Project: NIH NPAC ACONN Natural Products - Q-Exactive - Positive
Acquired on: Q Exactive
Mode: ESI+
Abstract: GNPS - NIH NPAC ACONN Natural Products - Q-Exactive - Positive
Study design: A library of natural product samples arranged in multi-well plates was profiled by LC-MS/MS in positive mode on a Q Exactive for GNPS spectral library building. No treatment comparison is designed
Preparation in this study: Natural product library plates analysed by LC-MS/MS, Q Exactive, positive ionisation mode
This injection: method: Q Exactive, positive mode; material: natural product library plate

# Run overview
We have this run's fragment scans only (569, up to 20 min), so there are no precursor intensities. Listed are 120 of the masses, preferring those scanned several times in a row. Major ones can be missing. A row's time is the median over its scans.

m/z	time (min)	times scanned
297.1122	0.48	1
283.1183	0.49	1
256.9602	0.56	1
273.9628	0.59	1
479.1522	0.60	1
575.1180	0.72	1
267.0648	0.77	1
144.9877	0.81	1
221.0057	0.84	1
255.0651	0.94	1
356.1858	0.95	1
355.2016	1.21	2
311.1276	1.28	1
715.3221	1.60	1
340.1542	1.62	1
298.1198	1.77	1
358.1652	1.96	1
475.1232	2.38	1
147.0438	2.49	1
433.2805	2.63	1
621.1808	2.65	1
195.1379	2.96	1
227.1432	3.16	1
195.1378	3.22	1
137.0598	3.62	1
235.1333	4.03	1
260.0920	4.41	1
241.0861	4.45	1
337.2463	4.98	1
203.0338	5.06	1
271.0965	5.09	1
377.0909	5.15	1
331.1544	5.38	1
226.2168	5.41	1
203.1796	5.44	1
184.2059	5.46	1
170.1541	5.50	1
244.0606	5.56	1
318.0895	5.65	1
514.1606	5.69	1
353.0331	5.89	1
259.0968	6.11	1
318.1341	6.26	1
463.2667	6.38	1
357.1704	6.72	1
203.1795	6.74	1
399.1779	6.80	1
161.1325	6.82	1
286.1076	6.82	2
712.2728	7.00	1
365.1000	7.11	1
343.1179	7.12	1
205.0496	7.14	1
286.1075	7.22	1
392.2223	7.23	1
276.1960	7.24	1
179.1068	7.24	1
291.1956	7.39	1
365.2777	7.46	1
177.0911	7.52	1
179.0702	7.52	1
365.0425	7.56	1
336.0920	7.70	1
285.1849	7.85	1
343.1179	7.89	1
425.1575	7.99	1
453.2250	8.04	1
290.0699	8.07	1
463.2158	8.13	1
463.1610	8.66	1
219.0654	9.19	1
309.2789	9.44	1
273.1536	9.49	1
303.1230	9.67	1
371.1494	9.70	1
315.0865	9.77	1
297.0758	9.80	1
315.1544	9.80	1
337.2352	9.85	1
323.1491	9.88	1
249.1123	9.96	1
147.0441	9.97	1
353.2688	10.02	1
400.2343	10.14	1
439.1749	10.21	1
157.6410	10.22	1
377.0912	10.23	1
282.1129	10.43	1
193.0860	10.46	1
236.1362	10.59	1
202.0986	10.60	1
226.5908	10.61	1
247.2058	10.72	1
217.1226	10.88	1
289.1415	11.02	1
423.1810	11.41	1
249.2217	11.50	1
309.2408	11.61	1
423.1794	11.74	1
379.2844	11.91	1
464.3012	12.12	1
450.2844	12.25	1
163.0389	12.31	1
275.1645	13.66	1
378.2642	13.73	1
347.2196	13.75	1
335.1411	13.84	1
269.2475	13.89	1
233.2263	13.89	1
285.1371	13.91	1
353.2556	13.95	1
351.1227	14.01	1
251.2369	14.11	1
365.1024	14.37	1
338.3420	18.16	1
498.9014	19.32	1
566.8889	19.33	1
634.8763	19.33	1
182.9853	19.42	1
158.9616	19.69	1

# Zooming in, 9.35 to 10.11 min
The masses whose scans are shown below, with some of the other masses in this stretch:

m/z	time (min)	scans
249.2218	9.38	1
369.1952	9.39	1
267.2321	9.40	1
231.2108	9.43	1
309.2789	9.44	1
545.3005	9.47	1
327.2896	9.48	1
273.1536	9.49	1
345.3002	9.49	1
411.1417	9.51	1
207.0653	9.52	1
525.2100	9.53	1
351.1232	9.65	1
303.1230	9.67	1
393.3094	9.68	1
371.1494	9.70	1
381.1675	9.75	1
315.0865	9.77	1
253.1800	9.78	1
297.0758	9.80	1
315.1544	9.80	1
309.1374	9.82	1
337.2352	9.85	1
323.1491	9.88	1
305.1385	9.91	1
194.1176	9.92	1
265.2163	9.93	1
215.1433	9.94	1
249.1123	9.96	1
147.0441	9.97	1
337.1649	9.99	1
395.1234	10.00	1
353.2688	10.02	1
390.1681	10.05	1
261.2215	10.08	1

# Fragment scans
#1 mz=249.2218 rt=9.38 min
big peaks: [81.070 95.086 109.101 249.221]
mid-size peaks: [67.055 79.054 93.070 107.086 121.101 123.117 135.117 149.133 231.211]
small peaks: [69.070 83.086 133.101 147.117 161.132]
The ion is C17H29O+. Confidence 1.00.
Peaks: m/z 249.221 C17H29O+ (precursor); m/z 231.211 C17H27+ (H2O lost); m/z 161.132 C12H17+ (C5H12O lost); m/z 149.133 C11H17+ (C6H12O lost); m/z 147.117 C11H15+ (C6H14O lost); m/z 135.117 C10H15+ (C7H14O lost); m/z 133.101 C10H13+ (C7H16O lost); m/z 123.117 C9H15+ (C8H14O lost); m/z 121.101 C9H13+ (C8H16O lost); m/z 109.101 C8H13+ (C9H16O lost); m/z 107.086 C8H11+ (C9H18O lost); m/z 95.086 C7H11+ (C10H18O lost); m/z 93.070 C7H9+ (C10H20O lost); m/z 83.086 C6H11+ (C11H18O lost); m/z 81.070 C6H9+ (C11H20O lost); m/z 79.054 C6H7+ (C11H22O lost); m/z 69.070 C5H9+ (C12H20O lost); m/z 67.055 C5H7+ (C12H22O lost)

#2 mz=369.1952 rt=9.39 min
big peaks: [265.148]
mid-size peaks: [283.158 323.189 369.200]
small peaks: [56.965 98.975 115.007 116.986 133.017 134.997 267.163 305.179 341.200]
Probably not a sample metabolite as such: calcium adduct ion, CaC18H33O5+. Confidence 0.71.

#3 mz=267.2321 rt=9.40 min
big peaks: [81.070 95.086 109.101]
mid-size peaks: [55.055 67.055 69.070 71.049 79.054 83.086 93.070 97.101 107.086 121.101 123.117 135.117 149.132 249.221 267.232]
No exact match. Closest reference: FA 16:1 ([M+H]+ 255.2319), shifted by +12.0000 (+C). Likely C17H30O2, observed as [M+H]+. The scaffold is a hypothesis.
Peaks: m/z 267.232 C17H31O2+ (precursor); m/z 249.221 C17H29O+ (H2O lost); m/z 149.132 C11H17+ (C6H14O2 lost); m/z 135.117 C10H15+ (C7H16O2 lost); m/z 123.117 C9H15+ (C8H16O2 lost); m/z 121.101 C9H13+ (C8H18O2 lost); m/z 109.101 C8H13+ (C9H18O2 lost); m/z 107.086 C8H11+ (C9H20O2 lost); m/z 97.101 C7H13+ (C10H18O2 lost); m/z 95.086 C7H11+ (C10H20O2 lost); m/z 93.070 C7H9+ (C10H22O2 lost); m/z 83.086 C6H11+ (C11H20O2 lost); m/z 81.070 C6H9+ (C11H22O2 lost); m/z 79.054 C6H7+ (C11H24O2 lost); m/z 71.049 C4H7O+ (C13H24O lost); m/z 69.070 C5H9+ (C12H22O2 lost); m/z 67.055 C5H7+; m/z 55.055 C4H7+

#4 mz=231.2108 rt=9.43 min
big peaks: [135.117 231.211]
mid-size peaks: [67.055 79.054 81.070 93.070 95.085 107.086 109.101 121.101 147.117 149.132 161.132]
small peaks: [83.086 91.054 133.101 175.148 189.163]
Appears at about the same time as scan 3, and the two masses fit one molecule, C17H30O2, as [M+H]+ there and [M+H-2H2O]+ here. That would make the ion C17H27+.
Peaks: m/z 231.211 C17H27+ (precursor); m/z 189.163 C14H21+ (C3H6 lost); m/z 175.148 C13H19+ (C4H8 lost); m/z 161.132 C12H17+ (C5H10 lost); m/z 149.132 C11H17+ (C6H10 lost); m/z 147.117 C11H15+ (C6H12 lost); m/z 135.117 C10H15+ (C7H12 lost); m/z 133.101 C10H13+ (C7H14 lost); m/z 121.101 C9H13+ (C8H14 lost); m/z 109.101 C8H13+ (C9H14 lost); m/z 107.086 C8H11+ (C9H16 lost); m/z 95.085 C7H11+ (C10H16 lost); m/z 93.070 C7H9+ (C10H18 lost); m/z 91.054 C7H7+ (C10H20 lost); m/z 83.086 C6H11+ (C11H16 lost); m/z 81.070 C6H9+ (C11H18 lost); m/z 79.054 C6H7+ (C11H20 lost); m/z 67.055 C5H7+ (C12H20 lost)

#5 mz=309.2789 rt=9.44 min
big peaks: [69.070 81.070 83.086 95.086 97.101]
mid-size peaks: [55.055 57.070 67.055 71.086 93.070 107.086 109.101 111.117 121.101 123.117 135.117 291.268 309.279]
The ion is C20H37O2+. Confidence 1.00. Likely class: Fatty Acyls.
Peaks: m/z 309.279 C20H37O2+ (precursor); m/z 291.268 C20H35O+ (H2O lost); m/z 135.117 C10H15+ (C10H22O2 lost); m/z 123.117 C9H15+ (C11H22O2 lost); m/z 121.101 C9H13+ (C11H24O2 lost); m/z 111.117 C8H15+ (C12H22O2 lost); m/z 109.101 C8H13+; m/z 107.086 C8H11+; m/z 97.101 C7H13+; m/z 95.086 C7H11+; m/z 93.070 C7H9+; m/z 83.086 C6H11+; m/z 81.070 C6H9+; m/z 71.086 C5H11+; m/z 69.070 C5H9+; m/z 67.055 C5H7+; m/z 57.070 C4H9+; m/z 55.055 C4H7+

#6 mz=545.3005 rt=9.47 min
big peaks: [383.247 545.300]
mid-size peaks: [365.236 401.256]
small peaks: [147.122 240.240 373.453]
Mass differences fit C6H10O5 to 383.247, C6H12O6 to 365.236.

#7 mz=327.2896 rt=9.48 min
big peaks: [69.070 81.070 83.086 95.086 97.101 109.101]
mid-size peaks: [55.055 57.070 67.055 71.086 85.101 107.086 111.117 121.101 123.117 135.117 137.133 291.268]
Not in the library, but it fragments like FA 18:1 offset by +44.0262 = +C2H4O. Likely C20H38O3, observed as [M+H]+. Treat the relationship as a lead only.
Peaks: m/z 291.268 C20H35O+ (2 H2O lost); m/z 137.133 C10H17+ (C10H22O3 lost); m/z 135.117 C10H15+; m/z 123.117 C9H15+; m/z 121.101 C9H13+; m/z 111.117 C8H15+; m/z 109.101 C8H13+; m/z 107.086 C8H11+; m/z 97.101 C7H13+; m/z 95.086 C7H11+; m/z 85.101 C6H13+; m/z 83.086 C6H11+; m/z 81.070 C6H9+; m/z 71.086 C5H11+; m/z 69.070 C5H9+; m/z 67.055 C5H7+; m/z 57.070 C4H9+; m/z 55.055 C4H7+

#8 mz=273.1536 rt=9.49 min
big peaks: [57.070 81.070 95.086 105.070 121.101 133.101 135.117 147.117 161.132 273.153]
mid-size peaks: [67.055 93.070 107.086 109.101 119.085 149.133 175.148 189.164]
Small ions: 149.133 C11H17+, 135.117 C10H15+, 121.101 C9H13+, 109.101 C8H13+, 107.086 C8H11+, 95.086 C7H11+, 93.070 C7H9+, 81.070 C6H9+, 67.055 C5H7+, 57.070 C4H9+.

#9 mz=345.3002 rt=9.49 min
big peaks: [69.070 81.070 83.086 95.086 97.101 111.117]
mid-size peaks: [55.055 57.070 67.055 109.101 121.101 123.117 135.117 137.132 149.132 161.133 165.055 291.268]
Ion C20H41O4+, likely [M+H]+ of C20H40O4; structure open. Confidence 0.97. Likely class: Fatty Acyls.
Peaks: m/z 291.268 C20H35O+ (3 H2O lost); m/z 161.133 C12H17+; m/z 149.132 C11H17+; m/z 137.132 C10H17+; m/z 135.117 C10H15+; m/z 123.117 C9H15+; m/z 121.101 C9H13+; m/z 111.117 C8H15+; m/z 109.101 C8H13+; m/z 97.101 C7H13+; m/z 95.086 C7H11+; m/z 83.086 C6H11+; m/z 81.070 C6H9+; m/z 69.070 C5H9+; m/z 67.055 C5H7+; m/z 57.070 C4H9+; m/z 55.055 C4H7+

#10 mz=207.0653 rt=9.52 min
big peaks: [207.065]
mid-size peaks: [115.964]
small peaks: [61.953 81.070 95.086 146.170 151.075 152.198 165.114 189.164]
Tentative composition C11H11O4+. May be an in-source fragment.

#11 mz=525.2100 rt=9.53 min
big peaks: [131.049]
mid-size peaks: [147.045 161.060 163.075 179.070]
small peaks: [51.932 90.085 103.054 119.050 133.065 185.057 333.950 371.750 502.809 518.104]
Small ions: 103.054 C8H7+. Tentative formulas, best first: C22H38O12P+, score 0.49; C27H34NaO9+, score 0.42.

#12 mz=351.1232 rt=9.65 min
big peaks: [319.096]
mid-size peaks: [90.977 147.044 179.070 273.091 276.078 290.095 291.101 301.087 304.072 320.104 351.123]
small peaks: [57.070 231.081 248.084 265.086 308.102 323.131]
The ion is C21H19O5+. Confidence 1.00.
Peaks: m/z 351.123 C21H19O5+ (precursor); m/z 320.104 C20H16O4+•; m/z 319.096 C20H15O4+ (CH4O lost); m/z 304.072 C19H12O4+•; m/z 291.101 C19H15O3+ (C2H4O2 lost); m/z 276.078 C18H12O3+•; m/z 273.091 C19H13O2+ (C2H6O3 lost); m/z 265.086 C17H13O3+ (C4H6O2 lost); m/z 231.081 C17H11O+ (C4H8O4 lost); m/z 179.070 C10H11O3+ (C11H8O2 lost); m/z 147.044 C9H7O2+; m/z 57.070 C4H9+

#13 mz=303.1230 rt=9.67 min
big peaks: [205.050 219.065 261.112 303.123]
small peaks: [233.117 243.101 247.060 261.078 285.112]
Ion C17H19O5+, likely [M+H]+ of C17H18O5; structure open. Confidence 0.93. Likely class: Coumarins and derivatives.
Peaks: m/z 303.123 C17H19O5+ (precursor); m/z 261.112 C15H17O4+ (C2H2O lost); m/z 247.060 C13H11O5+ (C4H8 lost); m/z 243.101 C15H15O3+ (C2H4O2 lost); m/z 219.065 C12H11O4+ (C5H8O lost); m/z 205.050 C11H9O4+ (C6H10O lost)
Structure candidates for C17H18O5 [M+H]+, most likely first: C=CC(C)(C)c1cc2ccc(OC)c(OC(C)=O)c2oc1=O (in silico), p=19%; C=CC(C)(C)c1cc2cc(OC)c(OC(C)=O)cc2oc1=O (in silico), p=5%; other, p=76%

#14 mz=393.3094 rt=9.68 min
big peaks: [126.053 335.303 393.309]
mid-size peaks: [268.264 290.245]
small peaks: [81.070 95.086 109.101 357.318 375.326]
[M+Na]+ of C21H42N2O3; probably Myristamidopropyl betaine, CCCCCCCCCCCCCC(=O)NCCC[N+](C)(C)CC(=O)[O-] or a near isomer. Confidence 0.74. Likely class: Carboxylic acids and derivatives.
Peaks: m/z 393.309 C21H42N2NaO3+ (precursor); m/z 335.303 C19H40N2NaO+ (C2H2O2 lost); m/z 290.245 C17H33NNaO+ (C4H9NO2 lost); m/z 268.264 C17H34NO+ (C4H8NNaO2 lost); m/z 126.053 C4H9NNaO2+

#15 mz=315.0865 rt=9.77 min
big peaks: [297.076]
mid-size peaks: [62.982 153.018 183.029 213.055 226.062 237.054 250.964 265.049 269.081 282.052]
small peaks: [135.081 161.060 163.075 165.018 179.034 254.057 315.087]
Ion C17H15O6+, likely [M+H]+ of C17H14O6; structure open. Confidence 0.73.
Peaks: m/z 315.087 C17H15O6+ (precursor); m/z 297.076 C17H13O5+ (H2O lost); m/z 282.052 C16H10O5+•; m/z 269.081 C16H13O4+ (CH2O2 lost); m/z 265.049 C16H9O4+; m/z 237.054 C15H9O3+ (C2H6O3 lost); m/z 226.062 C14H10O3+•; m/z 213.055 C13H9O3+ (C4H6O3 lost); m/z 183.029 C8H7O5+ (C9H8O lost); m/z 179.034 C9H7O4+ (C8H8O2 lost); m/z 165.018 C8H5O4+ (C9H10O2 lost); m/z 163.075 C10H11O2+ (C7H4O4 lost); m/z 161.060 C10H9O2+ (C7H6O4 lost); m/z 153.018 C7H5O4+ (C10H10O2 lost); m/z 135.081 C9H11O+ (C8H4O5 lost)

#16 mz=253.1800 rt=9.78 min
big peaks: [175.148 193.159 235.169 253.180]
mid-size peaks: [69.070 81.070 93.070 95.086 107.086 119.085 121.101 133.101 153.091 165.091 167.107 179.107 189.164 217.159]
The ion is C15H25O3+. Confidence 1.00.
Peaks: m/z 253.180 C15H25O3+ (precursor); m/z 235.169 C15H23O2+ (H2O lost); m/z 217.159 C15H21O+ (2 H2O lost); m/z 193.159 C13H21O+ (C2H4O2 lost); m/z 189.164 C14H21+ (CH2O2 + H2O lost); m/z 179.107 C11H15O2+ (C4H10O lost); m/z 175.148 C13H19+ (C2H6O3 lost); m/z 167.107 C10H15O2+ (C5H10O lost); m/z 165.091 C10H13O2+ (C5H12O lost); m/z 153.091 C9H13O2+ (C6H12O lost); m/z 133.101 C10H13+ (C5H12O3 lost); m/z 121.101 C9H13+ (C6H12O3 lost); m/z 119.085 C9H11+ (C6H14O3 lost); m/z 107.086 C8H11+ (C7H14O3 lost); m/z 95.086 C7H11+ (C8H14O3 lost); m/z 93.070 C7H9+ (C8H16O3 lost); m/z 81.070 C6H9+ (C9H16O3 lost); m/z 69.070 C5H9+ (C10H16O3 lost)

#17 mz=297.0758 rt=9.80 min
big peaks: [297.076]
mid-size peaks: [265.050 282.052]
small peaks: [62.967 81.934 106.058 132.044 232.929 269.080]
The ion is C17H13O5+. Confidence 0.94.
Peaks: m/z 297.076 C17H13O5+ (precursor); m/z 282.052 C16H10O5+•; m/z 269.080 C16H13O4+ (CO lost); m/z 265.050 C16H9O4+ (CH4O lost)

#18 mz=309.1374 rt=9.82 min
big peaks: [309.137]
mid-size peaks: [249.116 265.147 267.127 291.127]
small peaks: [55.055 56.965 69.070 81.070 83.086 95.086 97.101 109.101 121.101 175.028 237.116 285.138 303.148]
Mass differences fit H2O to 291.127, C2H2O to 267.127, CO2 to 265.147, C2H4O2 to 249.116. Tentative formulas, best first: C13H25O6S+, score 0.59. Top candidate: [M+H]+ of C13H24O6S. Assuming C13H25O6S+: assigned ions: 291.127 C13H23O5S+, 267.127 C11H23O5S+, 265.147 C12H25O4S+, 249.116 C11H21O4S+, 237.116 C10H21O4S+, 121.101 C9H13+, 109.101 C8H13+, 97.101 C7H13+, 95.086 C7H11+, 83.086 C6H11+, 81.070 C6H9+, 69.070 C5H9+, 55.055 C4H7+.

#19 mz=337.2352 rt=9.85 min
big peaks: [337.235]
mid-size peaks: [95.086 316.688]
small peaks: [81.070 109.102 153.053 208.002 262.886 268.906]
Tentative composition C18H34NaO4+. Confidence 0.72.
Peaks: m/z 337.235 C18H34NaO4+ (precursor); m/z 153.053 C6H10NaO3+ (C12H24O lost); m/z 109.102 C8H13+; m/z 95.086 C7H11+; m/z 81.070 C6H9+

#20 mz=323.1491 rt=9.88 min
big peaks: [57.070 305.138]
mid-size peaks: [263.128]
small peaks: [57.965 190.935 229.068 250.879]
The ion is C17H23O6+. Confidence 0.94.
Peaks: m/z 305.138 C17H21O5+ (H2O lost); m/z 263.128 C15H19O4+ (C2H4O2 lost); m/z 57.070 C4H9+

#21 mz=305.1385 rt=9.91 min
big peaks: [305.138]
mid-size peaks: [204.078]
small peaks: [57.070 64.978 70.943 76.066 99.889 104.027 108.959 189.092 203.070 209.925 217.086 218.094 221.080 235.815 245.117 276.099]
The ion is C17H21O5+. Confidence 0.96. Likely class: Coumarins and derivatives.
Peaks: m/z 305.138 C17H21O5+ (precursor); m/z 276.099 C15H16O5+•; m/z 245.117 C15H17O3+ (C2H4O2 lost); m/z 221.080 C12H13O4+ (C5H8O lost); m/z 218.094 C13H14O3+•; m/z 217.086 C13H13O3+ (C4H8O2 lost); m/z 204.078 C12H12O3+•; m/z 203.070 C12H11O3+ (C5H10O2 lost); m/z 189.092 C12H13O2+ (C5H8O3 lost); m/z 57.070 C4H9+

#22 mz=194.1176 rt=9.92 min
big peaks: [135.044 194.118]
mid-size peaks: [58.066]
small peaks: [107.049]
Tentatively (4-carboxyphenyl)methyl-trimethylazanium, C[N+](C)(C)Cc1ccc(C(=O)O)cc1 (C11H16NO2, [M]+). Confidence 0.58.
Peaks: m/z 194.118 C11H16NO2+ (precursor); m/z 135.044 C8H7O2+ (C3H9N lost); m/z 107.049 C7H7O+ (C4H9NO lost); m/z 58.066 C3H8N+ (C8H8O2 lost)
Structure candidates for C11H16NO2 [M]+, most likely first: (4-carboxyphenyl)methyl-trimethylazanium, C[N+](C)(C)Cc1ccc(C(=O)O)cc1, p=58%; (3-carboxyphenyl)methyl-trimethylazanium, C[N+](C)(C)Cc1cccc(C(=O)O)c1, p=6%; other, p=36%

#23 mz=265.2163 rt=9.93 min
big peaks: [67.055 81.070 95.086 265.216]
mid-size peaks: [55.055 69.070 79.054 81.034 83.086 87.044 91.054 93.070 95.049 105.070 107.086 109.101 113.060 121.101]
The ion is C17H29O2+. Confidence 1.00. Likely class: Fatty Acyls.
Peaks: m/z 265.216 C17H29O2+ (precursor); m/z 121.101 C9H13+ (C8H16O2 lost); m/z 113.060 C6H9O2+ (C11H20 lost); m/z 109.101 C8H13+ (C9H16O2 lost); m/z 107.086 C8H11+ (C9H18O2 lost); m/z 105.070 C8H9+ (C9H20O2 lost); m/z 95.086 C7H11+ (C10H18O2 lost); m/z 95.049 C6H7O+ (C11H22O lost); m/z 93.070 C7H9+ (C10H20O2 lost); m/z 91.054 C7H7+ (C10H22O2 lost); m/z 87.044 C4H7O2+ (C13H22 lost); m/z 83.086 C6H11+ (C11H18O2 lost); m/z 81.070 C6H9+ (C11H20O2 lost); m/z 81.034 C5H5O+ (C12H24O lost); m/z 79.054 C6H7+ (C11H22O2 lost); m/z 69.070 C5H9+ (C12H20O2 lost); m/z 67.055 C5H7+ (C12H22O2 lost); m/z 55.055 C4H7+

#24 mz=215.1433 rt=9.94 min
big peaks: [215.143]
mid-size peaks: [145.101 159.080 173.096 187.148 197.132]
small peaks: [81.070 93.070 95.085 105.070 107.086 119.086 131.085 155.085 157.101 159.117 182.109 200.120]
The ion is C15H19O+. Confidence 1.00. Likely class: Prenol lipids.
Peaks: m/z 215.143 C15H19O+ (precursor); m/z 200.120 C14H16O+•; m/z 197.132 C15H17+ (H2O lost); m/z 187.148 C14H19+ (CO lost); m/z 182.109 C14H14+•; m/z 173.096 C12H13O+ (C3H6 lost); m/z 159.117 C12H15+ (C3H4O lost); m/z 159.080 C11H11O+ (C4H8 lost); m/z 157.101 C12H13+ (C3H6O lost); m/z 155.085 C12H11+ (C3H8O lost); m/z 145.101 C11H13+ (C4H6O lost); m/z 131.085 C10H11+ (C5H8O lost); m/z 119.086 C9H11+ (C6H8O lost); m/z 107.086 C8H11+ (C7H8O lost); m/z 105.070 C8H9+ (C7H10O lost); m/z 95.085 C7H11+ (C8H8O lost); m/z 93.070 C7H9+ (C8H10O lost); m/z 81.070 C6H9+ (C9H10O lost)

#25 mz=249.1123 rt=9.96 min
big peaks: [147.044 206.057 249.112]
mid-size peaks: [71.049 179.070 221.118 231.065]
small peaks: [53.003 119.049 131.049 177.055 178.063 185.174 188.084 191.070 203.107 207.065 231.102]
The ion is C14H17O4+. Confidence 0.99.
Peaks: m/z 249.112 C14H17O4+ (precursor); m/z 231.102 C14H15O3+ (H2O lost); m/z 221.118 C13H17O3+ (CO lost); m/z 207.065 C11H11O4+ (C3H6 lost); m/z 206.057 C11H10O4+•; m/z 203.107 C13H15O2+ (CH2O2 lost); m/z 191.070 C11H11O3+ (C3H6O lost); m/z 179.070 C10H11O3+ (C4H6O lost); m/z 177.055 C10H9O3+ (C4H8O lost); m/z 147.044 C9H7O2+ (C5H10O2 lost); m/z 131.049 C9H7O+ (C5H10O3 lost); m/z 119.049 C8H7O+ (C6H10O3 lost); m/z 71.049 C4H7O+ (C10H10O3 lost); m/z 53.003 C3HO+ (C11H16O3 lost)

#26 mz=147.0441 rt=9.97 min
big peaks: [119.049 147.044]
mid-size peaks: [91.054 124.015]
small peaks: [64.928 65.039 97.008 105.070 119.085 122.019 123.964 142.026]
The ion is C9H7O2+. Confidence 1.00.
Peaks: m/z 147.044 C9H7O2+ (precursor); m/z 119.049 C8H7O+ (CO lost); m/z 91.054 C7H7+ (C2O2 lost)

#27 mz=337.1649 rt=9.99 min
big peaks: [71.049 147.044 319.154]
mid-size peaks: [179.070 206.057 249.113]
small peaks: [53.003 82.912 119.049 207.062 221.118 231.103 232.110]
Tentative composition C18H25O6+. Confidence 0.84.
Peaks: m/z 319.154 C18H23O5+ (H2O lost); m/z 249.113 C14H17O4+ (C4H8O2 lost); m/z 221.118 C13H17O3+ (C5H8O3 lost); m/z 206.057 C11H10O4+•; m/z 179.070 C10H11O3+ (C8H14O3 lost); m/z 147.044 C9H7O2+ (C9H18O4 lost); m/z 71.049 C4H7O+; m/z 53.003 C3HO+

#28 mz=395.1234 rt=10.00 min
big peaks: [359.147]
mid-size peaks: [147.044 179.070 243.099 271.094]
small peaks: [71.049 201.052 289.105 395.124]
Ion C18H25ClNaO6+, likely [M+Na]+ of C18H25ClO6; structure open. Confidence 0.98.
Peaks: m/z 395.124 C18H25ClNaO6+ (precursor); m/z 359.147 C18H24NaO6+ (HCl lost); m/z 289.105 C14H18NaO5+ (C4H7ClO lost); m/z 179.070 C10H11O3+; m/z 147.044 C9H7O2+

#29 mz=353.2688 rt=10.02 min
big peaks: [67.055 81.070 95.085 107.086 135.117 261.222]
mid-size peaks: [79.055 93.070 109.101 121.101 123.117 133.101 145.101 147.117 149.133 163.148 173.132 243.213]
Lipid MG 18:3 (C21H36O4, [M+H]+); chains and positions are not fixed. Confidence 0.93.
Peaks: m/z 261.222 C18H29O+ (C3H8O3 lost); m/z 173.132 C13H17+; m/z 163.148 C12H19+ (C9H18O4 lost); m/z 149.133 C11H17+; m/z 147.117 C11H15+; m/z 145.101 C11H13+; m/z 135.117 C10H15+; m/z 133.101 C10H13+; m/z 123.117 C9H15+; m/z 121.101 C9H13+; m/z 109.101 C8H13+; m/z 107.086 C8H11+; m/z 95.085 C7H11+; m/z 93.070 C7H9+; m/z 81.070 C6H9+; m/z 79.055 C6H7+; m/z 67.055 C5H7+

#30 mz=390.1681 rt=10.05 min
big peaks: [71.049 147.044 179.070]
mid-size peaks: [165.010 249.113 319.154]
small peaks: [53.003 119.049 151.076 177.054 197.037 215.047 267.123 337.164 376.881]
Appears at about the same time as scan 28, and together they fit one molecule, C18H25ClO6, as [M+Na]+ there and [M+NH4]+ here. That would make the ion C18H29ClNO6+.
Peaks: m/z 215.047 C10H12ClO3+ (C8H17NO3 lost); m/z 197.037 C10H10ClO2+ (C8H19NO4 lost); m/z 179.070 C10H11O3+; m/z 165.010 C9H6ClO+; m/z 147.044 C9H7O2+; m/z 71.049 C4H7O+

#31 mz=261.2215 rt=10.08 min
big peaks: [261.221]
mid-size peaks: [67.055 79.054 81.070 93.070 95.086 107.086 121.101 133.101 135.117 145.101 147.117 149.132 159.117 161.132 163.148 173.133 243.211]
The ion is C18H29O+. Confidence 1.00. Likely class: Fatty Acyls.
Peaks: m/z 261.221 C18H29O+ (precursor); m/z 243.211 C18H27+ (H2O lost); m/z 173.133 C13H17+ (C5H12O lost); m/z 163.148 C12H19+ (C6H10O lost); m/z 161.132 C12H17+ (C6H12O lost); m/z 159.117 C12H15+ (C6H14O lost); m/z 149.132 C11H17+ (C7H12O lost); m/z 147.117 C11H15+ (C7H14O lost); m/z 145.101 C11H13+ (C7H16O lost); m/z 135.117 C10H15+ (C8H14O lost); m/z 133.101 C10H13+ (C8H16O lost); m/z 121.101 C9H13+ (C9H16O lost); m/z 107.086 C8H11+ (C10H18O lost); m/z 95.086 C7H11+ (C11H18O lost); m/z 93.070 C7H9+ (C11H20O lost); m/z 81.070 C6H9+ (C12H20O lost); m/z 79.054 C6H7+ (C12H22O lost); m/z 67.055 C5H7+ (C13H22O lost)

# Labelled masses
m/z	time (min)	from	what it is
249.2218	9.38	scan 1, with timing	probably [M+H-H2O]+ of the molecule that gives 267.2321 (C17H30O2)
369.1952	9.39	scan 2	probably a calcium adduct ion
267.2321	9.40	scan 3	probably C17H30O2 [M+H]+
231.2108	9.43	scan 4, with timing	probably [M+H-2H2O]+ of the molecule that gives 267.2321 (C17H30O2)
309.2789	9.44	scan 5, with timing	probably [M+H-2H2O]+ of the molecule that gives 345.3002 (C20H40O4)
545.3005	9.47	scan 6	unknown
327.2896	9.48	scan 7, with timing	probably [M+H-H2O]+ of the molecule that gives 345.3002 (C20H40O4)
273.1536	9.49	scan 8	unknown
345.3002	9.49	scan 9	probably C20H40O4 [M+H]+
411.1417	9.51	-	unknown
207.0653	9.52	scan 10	tentatively C11H11O4+
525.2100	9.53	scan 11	unknown
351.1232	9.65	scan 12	C21H19O5+
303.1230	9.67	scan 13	probably C17H18O5 [M+H]+
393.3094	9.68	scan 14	likely Myristamidopropyl betaine or an isomer, C21H42N2O3 [M+Na]+, usually a lab contaminant
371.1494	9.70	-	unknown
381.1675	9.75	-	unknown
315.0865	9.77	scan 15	probably C17H14O6 [M+H]+
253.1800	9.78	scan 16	C15H25O3+
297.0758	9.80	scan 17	C17H13O5+
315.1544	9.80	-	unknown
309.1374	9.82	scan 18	unknown
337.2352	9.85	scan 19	tentatively C18H34NaO4+
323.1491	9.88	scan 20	C17H23O6+
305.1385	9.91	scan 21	C17H21O5+
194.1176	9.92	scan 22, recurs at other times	tentatively (4-carboxyphenyl)methyl-trimethylazanium, C11H16NO2 [M]+, usually a lab contaminant (perhaps background, or a peak's tail)
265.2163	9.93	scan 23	C17H29O2+
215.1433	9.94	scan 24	C15H19O+
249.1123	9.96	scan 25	C14H17O4+
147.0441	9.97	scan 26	C9H7O2+
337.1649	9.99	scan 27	tentatively C18H25O6+
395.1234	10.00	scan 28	probably C18H25ClO6 [M+Na]+
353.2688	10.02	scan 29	MG 18:3, C21H36O4 [M+H]+
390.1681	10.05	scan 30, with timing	probably [M+NH4]+ of the molecule that gives 395.1234 (C18H25ClO6)
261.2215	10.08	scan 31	C18H29O+

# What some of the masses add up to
- At 9.40 min, 3 masses probably come from one molecule, C17H30O2: 267.2321 [M+H]+, 249.2218 [M+H-H2O]+ and 231.2108 [M+H-2H2O]+.
- At 9.49 min, 3 masses probably come from one molecule, C20H40O4: 345.3002 [M+H]+, 327.2896 [M+H-H2O]+ and 309.2789 [M+H-2H2O]+.
- At 10.00 min, 2 masses probably come from one molecule, C18H25ClO6: 395.1234 [M+Na]+ and 390.1681 [M+NH4]+.